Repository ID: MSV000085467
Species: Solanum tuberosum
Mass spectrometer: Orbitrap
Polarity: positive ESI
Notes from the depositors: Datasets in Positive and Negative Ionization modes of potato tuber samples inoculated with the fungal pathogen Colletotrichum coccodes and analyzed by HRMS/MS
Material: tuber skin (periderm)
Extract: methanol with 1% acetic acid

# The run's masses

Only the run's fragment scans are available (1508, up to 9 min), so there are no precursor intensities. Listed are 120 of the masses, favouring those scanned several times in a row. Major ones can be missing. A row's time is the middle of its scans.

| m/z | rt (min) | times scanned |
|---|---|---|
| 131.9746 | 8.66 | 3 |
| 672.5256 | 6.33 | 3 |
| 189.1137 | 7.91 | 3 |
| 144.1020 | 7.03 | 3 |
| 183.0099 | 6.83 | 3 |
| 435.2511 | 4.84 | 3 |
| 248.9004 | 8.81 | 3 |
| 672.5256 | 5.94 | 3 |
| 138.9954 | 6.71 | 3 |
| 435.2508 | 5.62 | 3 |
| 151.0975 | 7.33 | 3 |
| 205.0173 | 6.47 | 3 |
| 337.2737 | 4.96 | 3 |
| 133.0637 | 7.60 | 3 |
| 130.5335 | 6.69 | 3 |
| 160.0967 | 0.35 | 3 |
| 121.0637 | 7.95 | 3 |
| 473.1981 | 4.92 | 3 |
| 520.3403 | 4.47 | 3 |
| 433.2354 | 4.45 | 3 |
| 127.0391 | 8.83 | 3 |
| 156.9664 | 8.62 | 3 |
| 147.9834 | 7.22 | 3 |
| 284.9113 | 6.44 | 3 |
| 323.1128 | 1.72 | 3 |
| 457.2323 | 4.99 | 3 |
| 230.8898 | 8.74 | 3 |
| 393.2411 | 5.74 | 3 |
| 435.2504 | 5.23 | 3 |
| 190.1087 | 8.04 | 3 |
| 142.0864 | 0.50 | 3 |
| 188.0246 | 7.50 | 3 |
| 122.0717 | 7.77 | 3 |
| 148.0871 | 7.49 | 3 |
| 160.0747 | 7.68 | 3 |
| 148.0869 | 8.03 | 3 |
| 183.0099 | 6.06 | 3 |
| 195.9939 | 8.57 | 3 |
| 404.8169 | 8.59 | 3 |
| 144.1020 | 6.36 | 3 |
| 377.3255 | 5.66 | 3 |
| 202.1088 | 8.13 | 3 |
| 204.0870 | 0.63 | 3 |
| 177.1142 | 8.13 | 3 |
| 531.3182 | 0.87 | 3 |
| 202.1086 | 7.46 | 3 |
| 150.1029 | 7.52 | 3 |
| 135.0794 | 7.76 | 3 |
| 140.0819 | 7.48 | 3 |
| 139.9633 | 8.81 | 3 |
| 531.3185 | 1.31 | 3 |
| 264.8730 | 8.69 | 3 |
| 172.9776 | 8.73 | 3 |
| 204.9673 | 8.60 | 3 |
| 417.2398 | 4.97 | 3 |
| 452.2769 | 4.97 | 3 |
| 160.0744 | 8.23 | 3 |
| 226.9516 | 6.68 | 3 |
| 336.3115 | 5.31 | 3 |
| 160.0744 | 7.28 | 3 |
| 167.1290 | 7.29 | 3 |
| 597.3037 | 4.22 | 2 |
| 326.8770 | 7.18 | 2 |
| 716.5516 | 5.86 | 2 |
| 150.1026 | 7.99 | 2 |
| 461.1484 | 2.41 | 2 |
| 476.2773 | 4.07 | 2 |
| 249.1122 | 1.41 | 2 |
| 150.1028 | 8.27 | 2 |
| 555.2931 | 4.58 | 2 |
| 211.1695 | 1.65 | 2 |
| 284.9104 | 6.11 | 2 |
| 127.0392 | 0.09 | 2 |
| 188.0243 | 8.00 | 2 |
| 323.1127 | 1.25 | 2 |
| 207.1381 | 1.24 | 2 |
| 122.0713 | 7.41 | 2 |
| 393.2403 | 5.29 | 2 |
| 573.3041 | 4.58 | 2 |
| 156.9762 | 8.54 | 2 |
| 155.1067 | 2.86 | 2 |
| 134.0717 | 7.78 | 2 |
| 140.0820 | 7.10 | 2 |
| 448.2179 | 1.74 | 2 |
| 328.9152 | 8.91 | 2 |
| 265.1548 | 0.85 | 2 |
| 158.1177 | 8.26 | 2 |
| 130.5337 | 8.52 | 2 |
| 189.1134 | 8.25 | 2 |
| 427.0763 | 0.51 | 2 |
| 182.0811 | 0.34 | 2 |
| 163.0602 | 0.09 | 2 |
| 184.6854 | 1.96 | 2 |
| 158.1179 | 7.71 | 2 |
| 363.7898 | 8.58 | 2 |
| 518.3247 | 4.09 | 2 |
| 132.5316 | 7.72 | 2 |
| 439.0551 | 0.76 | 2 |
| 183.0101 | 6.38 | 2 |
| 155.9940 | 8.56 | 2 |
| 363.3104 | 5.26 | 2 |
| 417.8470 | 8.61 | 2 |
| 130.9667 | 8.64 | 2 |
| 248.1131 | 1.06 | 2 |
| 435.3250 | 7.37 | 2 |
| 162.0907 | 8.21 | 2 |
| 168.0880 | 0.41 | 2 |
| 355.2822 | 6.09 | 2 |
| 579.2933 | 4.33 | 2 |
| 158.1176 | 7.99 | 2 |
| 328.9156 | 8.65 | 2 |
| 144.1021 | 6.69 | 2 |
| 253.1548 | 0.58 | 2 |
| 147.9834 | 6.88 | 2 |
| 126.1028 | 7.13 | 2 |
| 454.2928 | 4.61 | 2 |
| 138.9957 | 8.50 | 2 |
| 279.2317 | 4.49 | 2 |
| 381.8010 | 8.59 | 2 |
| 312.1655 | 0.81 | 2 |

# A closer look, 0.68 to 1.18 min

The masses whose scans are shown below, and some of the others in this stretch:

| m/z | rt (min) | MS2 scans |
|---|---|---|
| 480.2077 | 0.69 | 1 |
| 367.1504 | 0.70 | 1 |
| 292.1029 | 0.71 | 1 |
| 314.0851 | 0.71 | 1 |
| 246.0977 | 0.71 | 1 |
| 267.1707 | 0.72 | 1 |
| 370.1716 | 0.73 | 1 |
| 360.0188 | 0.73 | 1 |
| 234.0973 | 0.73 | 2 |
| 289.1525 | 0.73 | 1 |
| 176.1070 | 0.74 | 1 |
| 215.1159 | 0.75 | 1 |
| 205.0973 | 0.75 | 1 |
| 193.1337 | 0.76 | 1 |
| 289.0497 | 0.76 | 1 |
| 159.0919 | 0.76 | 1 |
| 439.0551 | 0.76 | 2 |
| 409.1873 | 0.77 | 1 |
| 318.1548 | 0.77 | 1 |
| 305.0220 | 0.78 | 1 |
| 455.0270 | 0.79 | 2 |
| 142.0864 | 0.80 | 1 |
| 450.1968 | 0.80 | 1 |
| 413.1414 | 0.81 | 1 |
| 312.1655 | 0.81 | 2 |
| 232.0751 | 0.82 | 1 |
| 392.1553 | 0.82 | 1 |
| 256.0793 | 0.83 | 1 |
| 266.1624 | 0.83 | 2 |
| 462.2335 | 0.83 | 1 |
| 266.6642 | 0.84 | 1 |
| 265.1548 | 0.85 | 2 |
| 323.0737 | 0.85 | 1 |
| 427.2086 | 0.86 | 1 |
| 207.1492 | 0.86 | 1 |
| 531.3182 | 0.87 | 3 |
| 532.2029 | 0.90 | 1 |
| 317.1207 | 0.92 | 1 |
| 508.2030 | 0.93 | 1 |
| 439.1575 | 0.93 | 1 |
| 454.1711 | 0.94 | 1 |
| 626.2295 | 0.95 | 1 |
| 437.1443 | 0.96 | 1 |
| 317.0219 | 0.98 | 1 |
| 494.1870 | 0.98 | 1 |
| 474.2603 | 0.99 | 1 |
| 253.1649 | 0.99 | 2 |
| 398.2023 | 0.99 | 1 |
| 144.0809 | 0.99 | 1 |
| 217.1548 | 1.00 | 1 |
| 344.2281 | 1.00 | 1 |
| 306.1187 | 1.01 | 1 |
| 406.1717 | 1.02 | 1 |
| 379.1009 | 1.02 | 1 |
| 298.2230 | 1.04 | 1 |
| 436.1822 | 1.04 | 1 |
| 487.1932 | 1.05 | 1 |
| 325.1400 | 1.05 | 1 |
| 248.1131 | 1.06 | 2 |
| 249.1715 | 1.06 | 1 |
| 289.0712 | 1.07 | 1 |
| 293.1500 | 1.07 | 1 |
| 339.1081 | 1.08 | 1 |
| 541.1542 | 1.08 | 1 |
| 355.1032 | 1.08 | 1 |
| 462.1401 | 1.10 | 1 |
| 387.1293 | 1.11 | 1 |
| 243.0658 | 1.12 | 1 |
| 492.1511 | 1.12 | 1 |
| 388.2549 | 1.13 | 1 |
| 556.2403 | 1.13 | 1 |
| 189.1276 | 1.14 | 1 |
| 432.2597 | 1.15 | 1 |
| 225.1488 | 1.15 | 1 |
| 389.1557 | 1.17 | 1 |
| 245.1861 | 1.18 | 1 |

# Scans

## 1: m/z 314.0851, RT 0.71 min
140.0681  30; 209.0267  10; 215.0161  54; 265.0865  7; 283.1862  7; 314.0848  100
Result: Likely formula C11H17NO8 ([M+Na]+, ion C11H17NNaO8+). Confidence 0.98. Likely class: Carboxylic acids and derivatives.
Chance of each structure for C11H17NO8 [M+Na]+: CC(C)C(N)C(=O)OC(CC(=O)O)(CC(=O)O)C(=O)O: 23%; CC(C)C(NC(=O)C(O)(CC(=O)O)CC(=O)O)C(=O)O (in silico): 6%; none of these: 71%
Peak assignments: 140.0681: C5H11NNaO2+; 209.0267: C4H10NaO8+; 215.0161: C6H8NaO7+ (loss of C5H9NO); 314.0848: C11H17NNaO8+ precursor

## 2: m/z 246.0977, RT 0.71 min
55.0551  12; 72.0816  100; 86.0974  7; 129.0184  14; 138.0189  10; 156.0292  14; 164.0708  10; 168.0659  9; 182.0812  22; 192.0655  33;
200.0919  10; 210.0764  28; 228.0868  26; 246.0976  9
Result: Ion formula C10H16NO6+; adduct and structure open. Confidence 0.99.
Peak assignments: 55.0551: C4H7+; 72.0816: C4H10N+; 86.0974: C5H12N+; 129.0184: C5H5O4+; 156.0292: C6H6NO4+ (loss of C4H10O2); 164.0708: C9H10NO2+; 168.0659: C8H10NO3+ (loss of C2H6O3); 182.0812: C9H12NO3+ (loss of CH2O2 + H2O); 192.0655: C10H10NO3+ (loss of 3 H2O); 200.0919: C9H14NO4+ (loss of CH2O2); 210.0764: C10H12NO4+ (loss of 2 H2O); 228.0868: C10H14NO5+ (loss of H2O); 246.0976: C10H16NO6+ precursor

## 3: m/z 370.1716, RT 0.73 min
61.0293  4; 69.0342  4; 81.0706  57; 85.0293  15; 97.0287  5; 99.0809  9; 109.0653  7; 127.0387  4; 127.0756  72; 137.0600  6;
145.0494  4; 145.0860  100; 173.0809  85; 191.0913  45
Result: Likely formula C14H24O10 ([M+NH4]+, ion C14H28NO10+). Confidence 0.99.
Peak assignments: 81.0706: C6H9+; 85.0293: C4H5O2+; 97.0287: C5H5O2+; 99.0809: C6H11O+; 109.0653: C7H9O+; 127.0387: C6H7O3+; 127.0756: C7H11O2+; 137.0600: C8H9O2+; 145.0494: C6H9O4+; 145.0860: C7H13O3+; 173.0809: C8H13O4+; 191.0913: C8H15O5+

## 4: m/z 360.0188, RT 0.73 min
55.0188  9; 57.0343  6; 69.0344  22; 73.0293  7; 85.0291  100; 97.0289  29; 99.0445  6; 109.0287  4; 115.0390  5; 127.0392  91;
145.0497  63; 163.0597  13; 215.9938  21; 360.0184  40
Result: By mass alone: 127.0392 C6H7O3+, 99.0445 C5H7O2+, 97.0289 C5H5O2+, 85.0291 C4H5O2+, 73.0293 C3H5O2+, 69.0344 C4H5O+, 57.0343 C3H5O+. Candidate ion formulas, none certain: C12H10NO12+, score 0.38. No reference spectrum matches.

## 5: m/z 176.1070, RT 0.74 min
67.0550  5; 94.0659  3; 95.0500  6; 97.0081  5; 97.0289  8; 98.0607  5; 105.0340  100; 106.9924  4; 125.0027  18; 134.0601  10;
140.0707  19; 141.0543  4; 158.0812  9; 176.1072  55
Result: Ion formula probably C11H14NO+. Confidence 0.86.
Peak assignments: 67.0550: C5H7+; 95.0500: C6H7O+ (loss of C5H7N); 98.0607: C5H8NO+ (loss of C6H6); 105.0340: C7H5O+ (loss of C4H9N); 134.0601: C8H8NO+ (loss of C3H6); 176.1072: C11H14NO+ precursor

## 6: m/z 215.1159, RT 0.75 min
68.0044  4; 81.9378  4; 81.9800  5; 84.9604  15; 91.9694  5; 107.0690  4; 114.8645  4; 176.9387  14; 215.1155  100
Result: Ion formula C11H16N2NaO+; adduct and structure open. This ion alone may not settle the call.

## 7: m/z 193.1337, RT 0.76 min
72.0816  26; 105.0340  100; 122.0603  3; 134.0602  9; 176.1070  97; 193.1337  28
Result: [M+H]+ of C11H16N2O; best candidate, uncertain: Aminobutyl benzamide, NCCCCNC(=O)c1ccccc1. Confidence 0.68.
Chance of each structure for C11H16N2O [M+H]+: Aminobutyl benzamide, NCCCCNC(=O)c1ccccc1: 68%; none of these: 32%
Peak assignments: 72.0816: C4H10N+; 105.0340: C7H5O+ (loss of C4H12N2); 134.0602: C8H8NO+ (loss of C3H9N); 176.1070: C11H14NO+ (loss of NH3); 193.1337: C11H17N2O+ precursor

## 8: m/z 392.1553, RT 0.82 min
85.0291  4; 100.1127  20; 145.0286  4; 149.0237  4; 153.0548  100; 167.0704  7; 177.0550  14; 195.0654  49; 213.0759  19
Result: Ion formula C16H26NO10+; adduct and structure open. Confidence 1.00.
Peak assignments: 149.0237: C8H5O3+; 153.0548: C8H9O3+; 167.0704: C9H11O3+; 177.0550: C10H9O3+; 195.0654: C10H11O4+; 213.0759: C10H13O5+

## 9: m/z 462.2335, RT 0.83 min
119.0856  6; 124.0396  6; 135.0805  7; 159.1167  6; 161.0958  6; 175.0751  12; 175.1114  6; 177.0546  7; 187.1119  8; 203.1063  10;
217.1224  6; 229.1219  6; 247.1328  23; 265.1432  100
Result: Likely formula C21H32O10 ([M+NH4]+, ion C21H36NO10+). Confidence 0.98.
Chance of each structure for C21H32O10 [M+NH4]+: dihydrophaseic acid 4-O-glucoside, CC(C=CC1(O)C2(C)COC1(C)CC(OC1OC(CO)C(O)C(O)C1O)C2)=CC(=O)O: 27%; CC1C2(OC3OC(CO)C(O)C(O)C3O)CC34CC(=O)OC3(CC(O)C4C)C1(C)CO2: 5%; none of these: 68%
Peak assignments: 119.0856: C9H11+; 135.0805: C9H11O+; 159.1167: C12H15+; 161.0958: C11H13O+; 175.0751: C11H11O2+; 175.1114: C12H15O+; 177.0546: C10H9O3+; 187.1119: C13H15O+; 203.1063: C13H15O2+; 217.1224: C14H17O2+; 229.1219: C15H17O2+; 247.1328: C15H19O3+; 265.1432: C15H21O4+

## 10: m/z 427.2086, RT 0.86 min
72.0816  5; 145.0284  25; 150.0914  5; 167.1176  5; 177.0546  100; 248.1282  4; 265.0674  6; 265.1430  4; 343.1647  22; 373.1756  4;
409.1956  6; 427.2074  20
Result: Likely formula C20H30N2O8 ([M+H]+, ion C20H31N2O8+). Confidence 0.96.
Chance of each structure for C20H30N2O8 [M+H]+: COc1cc(C=CC(=O)NCCCCNCC(=O)C(O)C(O)C(O)CO)ccc1O (in silico): 22%; none of these: 78%
Peak assignments: 72.0816: C4H10N+; 145.0284: C9H5O2+; 150.0914: C9H12NO+; 167.1176: C9H15N2O+; 177.0546: C10H9O3+; 248.1282: C14H18NO3+; 265.0674: C8H13N2O8+; 343.1647: C19H23N2O4+; 409.1956: C20H29N2O7+ (loss of H2O); 427.2074: C20H31N2O8+ precursor

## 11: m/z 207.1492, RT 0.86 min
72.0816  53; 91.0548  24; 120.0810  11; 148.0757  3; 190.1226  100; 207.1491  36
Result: Likely formula C12H18N2O ([M+H]+, ion C12H19N2O+). Confidence 1.00. Likely class: Benzene and substituted derivatives.
Chance of each structure for C12H18N2O [M+H]+: N-(4-aminobutyl)-2-phenylacetamide, NCCCCNC(=O)Cc1ccccc1 (in silico): 22%; none of these: 78%
Peak assignments: 72.0816: C4H10N+; 91.0548: C7H7+; 120.0810: C8H10N+ (loss of C4H9NO); 190.1226: C12H16NO+ (loss of NH3); 207.1491: C12H19N2O+ precursor

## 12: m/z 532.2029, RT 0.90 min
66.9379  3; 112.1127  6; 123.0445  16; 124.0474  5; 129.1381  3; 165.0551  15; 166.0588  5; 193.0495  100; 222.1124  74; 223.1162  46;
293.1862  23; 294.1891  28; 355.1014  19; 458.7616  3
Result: Ion formula C23H34NO13+; adduct and structure open. Confidence 0.95.
Peak assignments: 123.0445: C7H7O2+; 165.0551: C9H9O3+; 193.0495: C10H9O4+; 222.1124: C12H16NO3+; 355.1014: C16H19O9+

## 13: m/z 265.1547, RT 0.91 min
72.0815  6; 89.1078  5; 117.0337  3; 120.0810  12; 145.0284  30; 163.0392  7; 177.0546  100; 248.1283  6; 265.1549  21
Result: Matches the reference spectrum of Feruloylputrescine. Formula C14H20N2O3, ion [M+H]+, structure O(C)c1cc(C=CC(=O)NCCCCN)ccc1O.
Peak assignments: 72.0815: C4H10N+ from *CCCCN; 89.1078: C4H13N2+ from *NCCCCN; 117.0337: C8H5O+; 145.0284: C9H5O2+; 177.0546: C10H9O3+ feruloyl acylium; 248.1283: C14H18NO3+ (loss of NH3); 265.1549: C14H21N2O3+ precursor

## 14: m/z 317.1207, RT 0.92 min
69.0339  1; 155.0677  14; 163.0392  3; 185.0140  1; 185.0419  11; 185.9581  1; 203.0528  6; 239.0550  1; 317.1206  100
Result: Likely formula C12H22O8 ([M+Na]+, ion C12H22NaO8+). Confidence 0.98.
Peak assignments: 69.0339: C4H5O+; 155.0677: C6H12NaO3+; 163.0392: C9H7O3+; 185.0419: C6H10NaO5+; 203.0528: C6H12NaO6+; 317.1206: C12H22NaO8+ precursor

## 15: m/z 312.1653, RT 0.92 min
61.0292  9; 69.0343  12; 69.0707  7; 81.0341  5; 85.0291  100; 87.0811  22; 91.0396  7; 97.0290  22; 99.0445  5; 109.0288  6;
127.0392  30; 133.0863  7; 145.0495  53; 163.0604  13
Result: Likely formula C12H22O8 ([M+NH4]+, ion C12H26NO8+). Confidence 0.99.
Peak assignments: 61.0292: C2H5O2+; 69.0343: C4H5O+; 69.0707: C5H9+; 81.0341: C5H5O+; 85.0291: C4H5O2+; 87.0811: C5H11O+; 91.0396: C3H7O3+; 97.0290: C5H5O2+; 99.0445: C5H7O2+; 109.0288: C6H5O2+; 127.0392: C6H7O3+; 133.0863: C6H13O3+; 145.0495: C6H9O4+; 163.0604: C6H11O5+

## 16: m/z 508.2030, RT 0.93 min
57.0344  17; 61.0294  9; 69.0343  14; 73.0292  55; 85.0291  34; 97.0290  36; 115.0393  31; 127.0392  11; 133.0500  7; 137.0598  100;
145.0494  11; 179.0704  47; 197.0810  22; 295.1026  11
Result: Likely formula C21H30O13 ([M+NH4]+, ion C21H34NO13+). Confidence 0.99. Likely class: Organooxygen compounds.
Chance of each structure for C21H30O13 [M+NH4]+: COc1cc(CCC(=O)O)ccc1OC1OC(COC2OCC(O)C(O)C2O)C(O)C(O)C1O (in silico): 10%; none of these: 90%
Peak assignments: 57.0344: C3H5O+; 61.0294: C2H5O2+; 69.0343: C4H5O+; 73.0292: C3H5O2+; 85.0291: C4H5O2+; 97.0290: C5H5O2+; 115.0393: C5H7O3+; 127.0392: C6H7O3+; 133.0500: C5H9O4+; 137.0598: C8H9O2+; 145.0494: C6H9O4+; 179.0704: C10H11O3+; 197.0810: C10H13O4+; 295.1026: C11H19O9+

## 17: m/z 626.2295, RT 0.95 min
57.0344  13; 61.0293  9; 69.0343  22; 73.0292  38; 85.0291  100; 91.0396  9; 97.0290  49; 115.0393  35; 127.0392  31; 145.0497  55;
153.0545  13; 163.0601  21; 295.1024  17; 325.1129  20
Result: Ion formula C25H40NO17+; adduct and structure open. Confidence 0.99.
Peak assignments: 57.0344: C3H5O+; 61.0293: C2H5O2+; 69.0343: C4H5O+; 73.0292: C3H5O2+; 85.0291: C4H5O2+; 91.0396: C3H7O3+; 97.0290: C5H5O2+; 115.0393: C5H7O3+; 127.0392: C6H7O3+; 145.0497: C6H9O4+; 153.0545: C8H9O3+; 163.0601: C6H11O5+; 295.1024: C11H19O9+; 325.1129: C12H21O10+

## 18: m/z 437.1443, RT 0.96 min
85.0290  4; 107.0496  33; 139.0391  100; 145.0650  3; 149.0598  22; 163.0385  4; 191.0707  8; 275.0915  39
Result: Level 2: C21H24O10 | [M+H]+ | OCC1OC(Oc2cc(O)c3c(c2)OC(c2ccc(O)cc2)C(O)C3)C(O)C(O)C1O Isomers are not excluded.
Peak assignments: 107.0496: C7H7O+; 139.0391: C7H7O3+; 145.0650: C10H9O+; 149.0598: C9H9O2+; 191.0707: C11H11O3+; 275.0915: C15H15O5+

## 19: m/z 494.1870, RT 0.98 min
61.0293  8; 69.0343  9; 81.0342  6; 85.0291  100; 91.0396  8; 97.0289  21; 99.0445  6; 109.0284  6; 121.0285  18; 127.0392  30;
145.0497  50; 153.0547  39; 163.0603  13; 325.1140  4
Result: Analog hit: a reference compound | C=CCc1ccc(OC2OC(COC3OC(CO)C(O)C(O)C3O)C(O)C(O)C2O)c(O)c1 | [M+NH4]+ | delta +1.9793 | +O -CH2. 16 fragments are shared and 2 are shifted. So [M+NH4]+ of C20H28O13. Treat the relationship as a lead only.
Peak assignments: 61.0293: C2H5O2+; 69.0343: C4H5O+; 81.0342: C5H5O+; 85.0291: C4H5O2+; 91.0396: C3H7O3+; 97.0289: C5H5O2+; 99.0445: C5H7O2+; 109.0284: C6H5O2+; 127.0392: C6H7O3+; 145.0497: C6H9O4+; 153.0547: C8H9O3+; 163.0603: C6H11O5+; 325.1140: C12H21O10+

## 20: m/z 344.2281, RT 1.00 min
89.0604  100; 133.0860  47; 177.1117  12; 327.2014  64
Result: heptaethylene glycol, OCCOCCOCCOCCOCCOCCOCCO; C14H30O8, [M+NH4]+. No standard was run. Confidence 0.96. Likely class: Organooxygen compounds.
Chance of each structure for C14H30O8 [M+NH4]+: heptaethylene glycol, OCCOCCOCCOCCOCCOCCOCCO: 96%; none of these: 4%
Peak assignments: 89.0604: C4H9O2+ from *CCOCCO; 133.0860: C6H13O3+ from *CCOCCOCCO; 177.1117: C8H17O4+ from *CCOCCOCCOCCO; 327.2014: C14H31O8+ (loss of NH3)

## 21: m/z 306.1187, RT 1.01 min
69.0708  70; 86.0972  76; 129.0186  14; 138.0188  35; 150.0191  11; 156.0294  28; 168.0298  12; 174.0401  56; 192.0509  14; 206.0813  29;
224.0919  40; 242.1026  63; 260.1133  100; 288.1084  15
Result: Likely formula C12H19NO8 ([M+H]+, ion C12H20NO8+). Confidence 1.00. Likely class: Carboxylic acids and derivatives.
Chance of each structure for C12H19NO8 [M+H]+: CCC(C)C(NC(=O)CC(O)(CC(=O)O)C(=O)O)C(=O)O (in silico): 9%; CCC(C)C(NC(=O)C(O)(CC(=O)O)CC(=O)O)C(=O)O (in silico): 6%; none of these: 85%
Peak assignments: 69.0708: C5H9+; 86.0972: C5H12N+; 129.0186: C5H5O4+; 138.0188: C6H4NO3+; 150.0191: C7H4NO3+; 156.0294: C6H6NO4+; 168.0298: C7H6NO4+; 174.0401: C6H8NO5+; 192.0509: C6H10NO6+; 206.0813: C11H12NO3+; 224.0919: C11H14NO4+; 242.1026: C11H16NO5+ (loss of CH2O2 + H2O); 260.1133: C11H18NO6+ (loss of CH2O2); 288.1084: C12H18NO7+ (loss of H2O)

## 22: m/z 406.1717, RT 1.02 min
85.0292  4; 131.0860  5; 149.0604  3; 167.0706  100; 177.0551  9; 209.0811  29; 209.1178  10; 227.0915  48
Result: Likely formula C17H24O10 ([M+NH4]+, ion C17H28NO10+). Confidence 0.99.
Chance of each structure for C17H24O10 [M+NH4]+: COc1cc(CCC(=O)O)cc(OC)c1OC1OC(CO)C(O)C(O)C1O (in silico): 16%; COc1cc(CCC(=O)OC2OC(CO)C(O)C(O)C2O)cc(OC)c1O (in silico): 3%; none of these: 81%
Peak assignments: 131.0860: C10H11+; 167.0706: C9H11O3+; 177.0551: C10H9O3+; 209.0811: C11H13O4+; 209.1178: C12H17O3+; 227.0915: C11H15O5+

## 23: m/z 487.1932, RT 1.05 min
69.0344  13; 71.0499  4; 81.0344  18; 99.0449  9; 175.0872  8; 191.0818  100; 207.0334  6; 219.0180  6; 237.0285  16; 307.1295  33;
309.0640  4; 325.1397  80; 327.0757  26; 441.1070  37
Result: Ion formula C21H31N2O11+; adduct and structure open. Confidence 0.94.
Peak assignments: 69.0344: C4H5O+; 71.0499: C4H7O+; 81.0344: C5H5O+; 99.0449: C5H7O2+; 175.0872: C10H11N2O+; 191.0818: C10H11N2O2+; 307.1295: C15H19N2O5+; 325.1397: C15H21N2O6+

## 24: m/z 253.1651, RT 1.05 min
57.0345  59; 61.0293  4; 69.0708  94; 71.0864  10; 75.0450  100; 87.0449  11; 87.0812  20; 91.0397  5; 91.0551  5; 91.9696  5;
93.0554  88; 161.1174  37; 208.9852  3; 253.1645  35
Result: Likely formula C11H24O6 ([M+H]+, ion C11H25O6+). Confidence 0.99.
Chance of each structure for C11H24O6 [M+H]+: CC(C)(COCC(O)CO)COCC(O)CO: 18%; 3-[5-(2,3-dihydroxypropoxy)pentoxy]propane-1,2-diol, OCC(O)COCCCCCOCC(O)CO: 13%; 3-[2-(2,3-dihydroxypropoxymethyl)butoxy]propane-1,2-diol, CCC(COCC(O)CO)COCC(O)CO: 7%; none of these: 62%
Peak assignments: 57.0345: C3H5O+; 69.0708: C5H9+; 71.0864: C5H11+; 75.0450: C3H7O2+; 87.0449: C4H7O2+; 87.0812: C5H11O+; 91.0397: C3H7O3+; 91.0551: C7H7+; 93.0554: C3H9O3+; 161.1174: C8H17O3+ (loss of C3H8O3); 253.1645: C11H25O6+ precursor

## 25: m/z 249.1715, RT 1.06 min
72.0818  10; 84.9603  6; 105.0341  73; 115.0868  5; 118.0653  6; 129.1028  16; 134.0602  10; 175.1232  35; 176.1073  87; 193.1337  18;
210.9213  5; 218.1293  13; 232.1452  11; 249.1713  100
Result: Likely formula C13H20N4O ([M+H]+, ion C13H21N4O+). Confidence 0.94.
Peak assignments: 72.0818: C4H10N+; 105.0341: C7H5O+; 115.0868: C5H11N2O+; 118.0653: C8H8N+; 129.1028: C6H13N2O+; 134.0602: C8H8NO+; 175.1232: C11H15N2+ (loss of C2H6N2O); 176.1073: C11H14NO+ (loss of C2H7N3); 193.1337: C11H17N2O+ (loss of C2H4N2); 218.1293: C12H16N3O+ (loss of CH5N); 232.1452: C13H18N3O+ (loss of NH3); 249.1713: C13H21N4O+ precursor

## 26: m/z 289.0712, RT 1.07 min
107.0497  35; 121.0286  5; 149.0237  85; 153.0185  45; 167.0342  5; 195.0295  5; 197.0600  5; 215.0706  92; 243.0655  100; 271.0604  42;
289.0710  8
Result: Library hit: Dihydrokaempferol; C15H12O6; [M+H]+; O=C1c2c(O)cc(O)cc2OC(c2ccc(O)cc2)C1O.
Peak assignments: 107.0497: C7H7O+; 121.0286: C7H5O2+; 149.0237: C8H5O3+; 153.0185: C7H5O4+; 167.0342: C8H7O4+; 195.0295: C9H7O5+ from *C1Oc2cc(O)cc(O)c2C(=O)C1O; 197.0600: C13H9O2+ (loss of C2H4O4); 215.0706: C13H11O3+ (loss of C2H2O3); 243.0655: C14H11O4+ (loss of CH2O2); 271.0604: C15H11O5+ (loss of H2O); 289.0710: C15H13O6+ precursor

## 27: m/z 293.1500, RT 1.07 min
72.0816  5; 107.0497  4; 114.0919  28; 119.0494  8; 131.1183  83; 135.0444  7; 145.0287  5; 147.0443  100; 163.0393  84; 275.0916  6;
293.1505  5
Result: Likely formula C15H20N2O4 ([M+H]+, ion C15H21N2O4+). Confidence 0.97. Likely class: Cinnamic acids and derivatives.
Chance of each structure for C15H20N2O4 [M+H]+: N-(4-acetamidobutyl)-3-(3,4-dihydroxyphenyl)prop-2-enamide, CC(=O)NCCCCNC(=O)C=Cc1ccc(O)c(O)c1 (in silico): 18%; none of these: 82%
Peak assignments: 72.0816: C4H10N+; 114.0919: C6H12NO+; 119.0494: C8H7O+; 131.1183: C6H15N2O+; 135.0444: C8H7O2+; 145.0287: C9H5O2+; 147.0443: C9H7O2+; 163.0393: C9H7O3+; 293.1505: C15H21N2O4+ precursor

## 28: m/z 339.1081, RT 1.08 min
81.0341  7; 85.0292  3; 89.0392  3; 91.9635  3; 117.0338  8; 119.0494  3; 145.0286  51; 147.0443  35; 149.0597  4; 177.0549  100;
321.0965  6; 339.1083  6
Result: Ion formula C16H19O8+; adduct and structure open. Confidence 1.00.
Peak assignments: 81.0341: C5H5O+; 117.0338: C8H5O+; 145.0286: C9H5O2+; 147.0443: C9H7O2+; 149.0597: C9H9O2+; 177.0549: C10H9O3+; 321.0965: C16H17O7+ (loss of H2O); 339.1083: C16H19O8+ precursor

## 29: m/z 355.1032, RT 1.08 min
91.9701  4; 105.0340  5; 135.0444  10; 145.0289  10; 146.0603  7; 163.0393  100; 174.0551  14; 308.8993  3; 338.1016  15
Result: [M+H]+ of C16H18O9: Chlorogenic Acid, O=C(C=Cc1ccc(O)c(O)c1)OC1CC(O)(C(=O)O)CC(O)C1O, or an isomer much like it. Confidence 0.93.
Chance of each structure for C16H18O9 [M+H]+: Chlorogenic Acid, O=C(C=Cc1ccc(O)c(O)c1)OC1CC(O)(C(=O)O)CC(O)C1O: 48%; Cryptochlorogenic acid, O=C(C=Cc1ccc(O)c(O)c1)OC1C(O)CC(O)(C(=O)O)CC1O: 12%; 1-Caffeoylquinic acid, O=C(C=Cc1ccc(O)c(O)c1)OC1(C(=O)O)CC(O)C(O)C(O)C1: 8%; O=C(C=Cc1ccc(O)c(O)c1)OC(=O)C1(O)CC(O)C(O)C(O)C1: 5%; O=COC1(O)CC(O)C(O)C(OC(=O)C=Cc2ccc(O)c(O)c2)C1: 5%; none of these: 22%
Peak assignments: 105.0340: C7H5O+; 135.0444: C8H7O2+; 145.0289: C9H5O2+; 163.0393: C9H7O3+; 338.1016: C16H18O8+•

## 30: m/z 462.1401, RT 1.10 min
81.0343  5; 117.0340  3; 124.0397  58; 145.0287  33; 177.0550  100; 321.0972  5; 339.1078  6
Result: Ion formula C22H24NO10+; adduct and structure open. Confidence 0.96.
Peak assignments: 81.0343: C5H5O+; 124.0397: C6H6NO2+; 145.0287: C9H5O2+; 177.0550: C10H9O3+; 321.0972: C16H17O7+; 339.1078: C16H19O8+

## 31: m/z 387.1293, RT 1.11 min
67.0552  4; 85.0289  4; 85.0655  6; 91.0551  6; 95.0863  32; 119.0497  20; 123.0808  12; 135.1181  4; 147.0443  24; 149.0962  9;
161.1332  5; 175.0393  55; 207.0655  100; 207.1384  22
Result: Likely formula C17H22O10 ([M+H]+, ion C17H23O10+). Confidence 1.00. Likely class: Cinnamic acids and derivatives.
Chance of each structure for C17H22O10 [M+H]+: COc1cc(C=CC(=O)OCC2OC(O)C(O)C(O)C2O)cc(OC)c1O: 5%; Sinapoylhexoside, COc1cc(C=CC(=O)OC2OC(CO)C(O)C(O)C2O)cc(OC)c1O: 5%; COc1cc(C=CC(=O)OCC(O)C(O)C(O)C(O)C=O)cc(OC)c1O: 4%; none of these: 86%
Peak assignments: 85.0655: C5H9O+; 91.0551: C7H7+; 95.0863: C7H11+; 119.0497: C8H7O+; 123.0808: C8H11O+; 147.0443: C9H7O2+; 149.0962: C10H13O+; 161.1332: C12H17+; 175.0393: C10H7O3+; 207.0655: C11H11O4+; 207.1384: C13H19O2+

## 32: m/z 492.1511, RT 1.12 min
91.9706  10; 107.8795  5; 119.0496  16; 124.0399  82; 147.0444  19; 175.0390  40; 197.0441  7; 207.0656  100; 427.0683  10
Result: Likely formula C23H25NO11 ([M+H]+, ion C23H26NO11+). Confidence 0.97.
Chance of each structure for C23H25NO11 [M+H]+: COc1cc(C=CC(=O)OCC2OC(OC(=O)c3cccnc3)C(O)C(O)C2O)cc(OC)c1O (in silico): 21%; none of these: 79%
Peak assignments: 119.0496: C8H7O+; 124.0399: C6H6NO2+; 147.0444: C9H7O2+; 175.0390: C10H7O3+; 197.0441: C9H9O5+; 207.0656: C11H11O4+

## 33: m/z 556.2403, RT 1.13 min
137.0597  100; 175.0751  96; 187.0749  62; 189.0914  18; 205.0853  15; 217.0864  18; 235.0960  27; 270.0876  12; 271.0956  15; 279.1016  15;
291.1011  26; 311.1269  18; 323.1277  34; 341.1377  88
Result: C26H34O12, [M+NH4]+: O1C(CO)C(O)C(O)C(O)C1Oc1ccc(C2OCC(C(O)c3ccc(O)c(OC)c3)C2CO)cc1OC or an isomer (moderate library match). Ambiguous: olivil 4-O-glucopyranoside (COc1cc(CC2(O)COC(c3ccc(OC4OC(CO)C(O)C(O)C4O)c(OC)c3)C2CO)ccc1O) fits too.
Peak assignments: 137.0597: C8H9O2+; 175.0751: C11H11O2+; 187.0749: C12H11O2+; 189.0914: C12H13O2+; 205.0853: C12H13O3+; 217.0864: C13H13O3+; 271.0956: C16H15O4+; 279.1016: C18H15O3+; 291.1011: C19H15O3+

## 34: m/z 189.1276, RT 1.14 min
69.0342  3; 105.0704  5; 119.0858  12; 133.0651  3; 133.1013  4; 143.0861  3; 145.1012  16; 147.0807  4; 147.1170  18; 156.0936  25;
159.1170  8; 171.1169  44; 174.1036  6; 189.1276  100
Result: Ion formula C13H17O+; adduct and structure open. Confidence 1.00.
Peak assignments: 69.0342: C4H5O+; 105.0704: C8H9+ (loss of C5H8O); 119.0858: C9H11+ (loss of C4H6O); 133.0651: C9H9O+ (loss of C4H8); 133.1013: C10H13+ (loss of C3H4O); 143.0861: C11H11+ (loss of C2H6O); 145.1012: C11H13+ (loss of C2H4O); 147.0807: C10H11O+ (loss of C3H6); 147.1170: C11H15+ (loss of C2H2O); 156.0936: C12H12+•; 159.1170: C12H15+ (loss of CH2O); 171.1169: C13H15+ (loss of H2O); 174.1036: C12H14O+•; 189.1276: C13H17O+ precursor

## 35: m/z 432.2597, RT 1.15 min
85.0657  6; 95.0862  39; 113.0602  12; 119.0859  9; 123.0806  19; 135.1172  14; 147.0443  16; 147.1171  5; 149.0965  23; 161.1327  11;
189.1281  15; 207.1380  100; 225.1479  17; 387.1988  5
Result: Likely formula C21H34O8 ([M+NH4]+, ion C21H38NO8+). Confidence 0.93.
Peak assignments: 85.0657: C5H9O+; 95.0862: C7H11+; 113.0602: C6H9O2+; 119.0859: C9H11+; 123.0806: C8H11O+; 135.1172: C10H15+; 147.0443: C9H7O2+; 147.1171: C11H15+; 149.0965: C10H13O+; 161.1327: C12H17+; 189.1281: C13H17O+; 207.1380: C13H19O2+; 225.1479: C13H21O3+

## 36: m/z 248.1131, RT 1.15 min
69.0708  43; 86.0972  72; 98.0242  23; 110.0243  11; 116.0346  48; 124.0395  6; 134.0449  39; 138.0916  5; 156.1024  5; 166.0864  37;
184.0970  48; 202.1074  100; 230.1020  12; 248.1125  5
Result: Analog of 2-(3-carboxypropanoylamino)-3-methylpentanoic acid (CCC(C)C(N=C(O)CCC(=O)O)C(=O)O); mass difference +15.9949, +O. 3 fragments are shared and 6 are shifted. So [M+H]+ of C10H17NO6. The formula is firmer than the structure.
Peak assignments: 69.0708: C5H9+; 86.0972: C5H12N+; 116.0346: C4H6NO3+; 134.0449: C4H8NO4+; 184.0970: C9H14NO3+ (loss of CH2O2 + H2O); 202.1074: C9H16NO4+ (loss of CH2O2); 230.1020: C10H16NO5+ (loss of H2O); 248.1125: C10H18NO6+ precursor

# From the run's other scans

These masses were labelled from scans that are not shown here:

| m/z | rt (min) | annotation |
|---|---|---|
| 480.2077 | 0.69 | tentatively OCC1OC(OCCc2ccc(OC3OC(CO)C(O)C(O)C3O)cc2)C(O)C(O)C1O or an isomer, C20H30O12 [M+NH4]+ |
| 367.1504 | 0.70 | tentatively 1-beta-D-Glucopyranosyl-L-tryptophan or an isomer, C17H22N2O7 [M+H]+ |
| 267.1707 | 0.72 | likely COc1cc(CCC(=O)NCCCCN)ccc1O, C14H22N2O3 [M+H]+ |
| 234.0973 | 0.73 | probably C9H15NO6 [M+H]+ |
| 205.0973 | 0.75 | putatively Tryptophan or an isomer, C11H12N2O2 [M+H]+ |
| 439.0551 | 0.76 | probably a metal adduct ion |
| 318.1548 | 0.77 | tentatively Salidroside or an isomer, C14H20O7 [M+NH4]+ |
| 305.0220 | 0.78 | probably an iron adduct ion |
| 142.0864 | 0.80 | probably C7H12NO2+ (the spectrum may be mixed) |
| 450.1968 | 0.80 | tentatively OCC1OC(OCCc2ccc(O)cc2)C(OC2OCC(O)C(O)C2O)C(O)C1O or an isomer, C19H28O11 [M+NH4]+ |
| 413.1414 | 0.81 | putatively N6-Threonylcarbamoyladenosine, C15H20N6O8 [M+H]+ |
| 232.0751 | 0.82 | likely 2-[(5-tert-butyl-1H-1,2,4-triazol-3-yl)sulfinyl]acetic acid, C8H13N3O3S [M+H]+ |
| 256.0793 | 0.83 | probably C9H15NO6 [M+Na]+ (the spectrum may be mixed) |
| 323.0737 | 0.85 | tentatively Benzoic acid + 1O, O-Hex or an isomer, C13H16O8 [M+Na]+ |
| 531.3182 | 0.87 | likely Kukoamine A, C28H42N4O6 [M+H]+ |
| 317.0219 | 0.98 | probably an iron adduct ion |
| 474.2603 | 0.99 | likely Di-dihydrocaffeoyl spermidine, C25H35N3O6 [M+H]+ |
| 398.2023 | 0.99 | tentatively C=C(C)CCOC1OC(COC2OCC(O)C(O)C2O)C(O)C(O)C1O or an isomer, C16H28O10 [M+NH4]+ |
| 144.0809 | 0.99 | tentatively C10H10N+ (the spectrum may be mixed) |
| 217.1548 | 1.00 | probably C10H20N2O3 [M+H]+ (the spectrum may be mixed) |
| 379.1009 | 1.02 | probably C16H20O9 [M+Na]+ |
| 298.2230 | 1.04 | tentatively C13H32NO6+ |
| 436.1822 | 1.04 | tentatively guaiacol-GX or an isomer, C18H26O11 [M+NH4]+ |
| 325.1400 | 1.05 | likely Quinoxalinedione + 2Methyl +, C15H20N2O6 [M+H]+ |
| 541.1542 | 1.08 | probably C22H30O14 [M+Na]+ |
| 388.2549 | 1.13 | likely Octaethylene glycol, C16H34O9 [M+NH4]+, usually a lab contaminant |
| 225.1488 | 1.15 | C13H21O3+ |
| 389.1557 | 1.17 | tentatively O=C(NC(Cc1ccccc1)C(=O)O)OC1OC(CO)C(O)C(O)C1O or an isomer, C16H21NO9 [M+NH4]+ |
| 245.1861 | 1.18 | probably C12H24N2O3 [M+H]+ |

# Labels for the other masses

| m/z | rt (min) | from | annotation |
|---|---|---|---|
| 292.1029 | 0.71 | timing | probably [M+H]+ of the molecule that gives 314.0851 (C11H17NO8) |
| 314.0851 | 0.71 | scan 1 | probably C11H17NO8 [M+Na]+ |
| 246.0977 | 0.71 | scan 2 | C10H16NO6+ |
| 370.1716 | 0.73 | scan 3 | probably C14H24O10 [M+NH4]+ |
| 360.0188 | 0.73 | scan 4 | not assigned |
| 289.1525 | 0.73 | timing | probably [M+Na]+ of the molecule that gives 267.1707 (likely COc1cc(CCC(=O)NCCCCN)ccc1O) |
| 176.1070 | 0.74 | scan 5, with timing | probably [M+H-NH3]+ of the molecule that gives 193.1337 (tentatively Aminobutyl benzamide) |
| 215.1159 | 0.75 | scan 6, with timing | probably [M+Na]+ of the molecule that gives 193.1337 (tentatively Aminobutyl benzamide) |
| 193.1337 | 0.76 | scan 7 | tentatively Aminobutyl benzamide, C11H16N2O [M+H]+ |
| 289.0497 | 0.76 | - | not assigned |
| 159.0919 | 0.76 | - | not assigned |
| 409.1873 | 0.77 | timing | probably [2M+H]+ of the molecule that gives 205.0973 (putatively Tryptophan or an isomer) |
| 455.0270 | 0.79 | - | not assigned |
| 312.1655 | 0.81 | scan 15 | probably C12H22O8 [M+NH4]+ |
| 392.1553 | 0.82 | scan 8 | C16H26NO10+ |
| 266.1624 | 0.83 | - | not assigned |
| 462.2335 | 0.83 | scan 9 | probably C21H32O10 [M+NH4]+ |
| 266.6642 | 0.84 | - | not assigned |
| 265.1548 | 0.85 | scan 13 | putatively Feruloylputrescine, C14H20N2O3 [M+H]+ |
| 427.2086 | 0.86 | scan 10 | probably C20H30N2O8 [M+H]+ |
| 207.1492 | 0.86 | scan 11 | probably C12H18N2O [M+H]+ |
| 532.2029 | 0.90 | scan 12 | C23H34NO13+ |
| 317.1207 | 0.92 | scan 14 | probably C12H22O8 [M+Na]+ |
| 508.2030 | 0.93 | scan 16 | probably C21H30O13 [M+NH4]+ |
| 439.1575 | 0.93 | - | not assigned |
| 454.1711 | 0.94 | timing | probably [M+NH4]+ of the molecule that gives 437.1443 (C21H24O10) |
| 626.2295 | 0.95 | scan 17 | C25H40NO17+ |
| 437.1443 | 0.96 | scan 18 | putatively OCC1OC(Oc2cc(O)c3c(c2)OC(c2ccc(O)cc2)C(O)C3)C(O)C(O)C1O or an isomer, C21H24O10 [M+H]+ |
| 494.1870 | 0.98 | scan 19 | probably C20H28O13 [M+NH4]+ |
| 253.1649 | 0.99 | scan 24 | probably C11H24O6 [M+H]+ |
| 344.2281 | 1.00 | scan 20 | heptaethylene glycol, C14H30O8 [M+NH4]+, usually a lab contaminant |
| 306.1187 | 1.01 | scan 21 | probably C12H19NO8 [M+H]+ |
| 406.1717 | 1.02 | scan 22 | probably C17H24O10 [M+NH4]+ |
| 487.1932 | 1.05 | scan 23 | C21H31N2O11+ |
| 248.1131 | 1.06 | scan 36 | probably C10H17NO6 [M+H]+ |
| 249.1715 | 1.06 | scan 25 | probably C13H20N4O [M+H]+ |
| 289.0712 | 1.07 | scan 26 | putatively Dihydrokaempferol, C15H12O6 [M+H]+ |
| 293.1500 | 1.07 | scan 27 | probably C15H20N2O4 [M+H]+ |
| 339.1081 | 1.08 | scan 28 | C16H19O8+ |
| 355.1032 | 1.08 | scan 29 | Chlorogenic Acid or an isomer, C16H18O9 [M+H]+ |
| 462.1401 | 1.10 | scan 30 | C22H24NO10+ |
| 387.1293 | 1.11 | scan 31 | probably C17H22O10 [M+H]+ |
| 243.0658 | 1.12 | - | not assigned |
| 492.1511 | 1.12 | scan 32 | probably C23H25NO11 [M+H]+ |
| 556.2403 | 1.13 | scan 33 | tentatively COc1cc(C(O)C2COC(c3ccc(OC4OC(CO)C(O)C(O)C4O)c(OC)c3)C2CO)ccc1O or an isomer, C26H34O12 [M+NH4]+ |
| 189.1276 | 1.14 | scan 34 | C13H17O+ |
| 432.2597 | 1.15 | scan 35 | probably C21H34O8 [M+NH4]+ |

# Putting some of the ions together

- At 0.71 min, 2 masses probably come from one molecule, C11H17NO8: 314.0851 [M+Na]+ and 292.1029 [M+H]+.
- At 0.72 min, 2 masses probably come from one molecule, likely COc1cc(CCC(=O)NCCCCN)ccc1O (C14H22N2O3): 267.1707 [M+H]+ and 289.1525 [M+Na]+.
- At 0.75 min, 2 masses probably come from one molecule, putatively Tryptophan or an isomer (C11H12N2O2): 205.0973 [M+H]+ and 409.1873 [2M+H]+.
- At 0.76 min, 3 masses probably come from one molecule, tentatively Aminobutyl benzamide (C11H16N2O): 193.1337 [M+H]+, 215.1159 [M+Na]+ and 176.1070 [M+H-NH3]+.
- At 0.96 min, 2 masses probably come from one molecule, putatively OCC1OC(Oc2cc(O)c3c(c2)OC(c2ccc(O)cc2)C(O)C3)C(O)C(O)C1O or an isomer (C21H24O10): 437.1443 [M+H]+ and 454.1711 [M+NH4]+.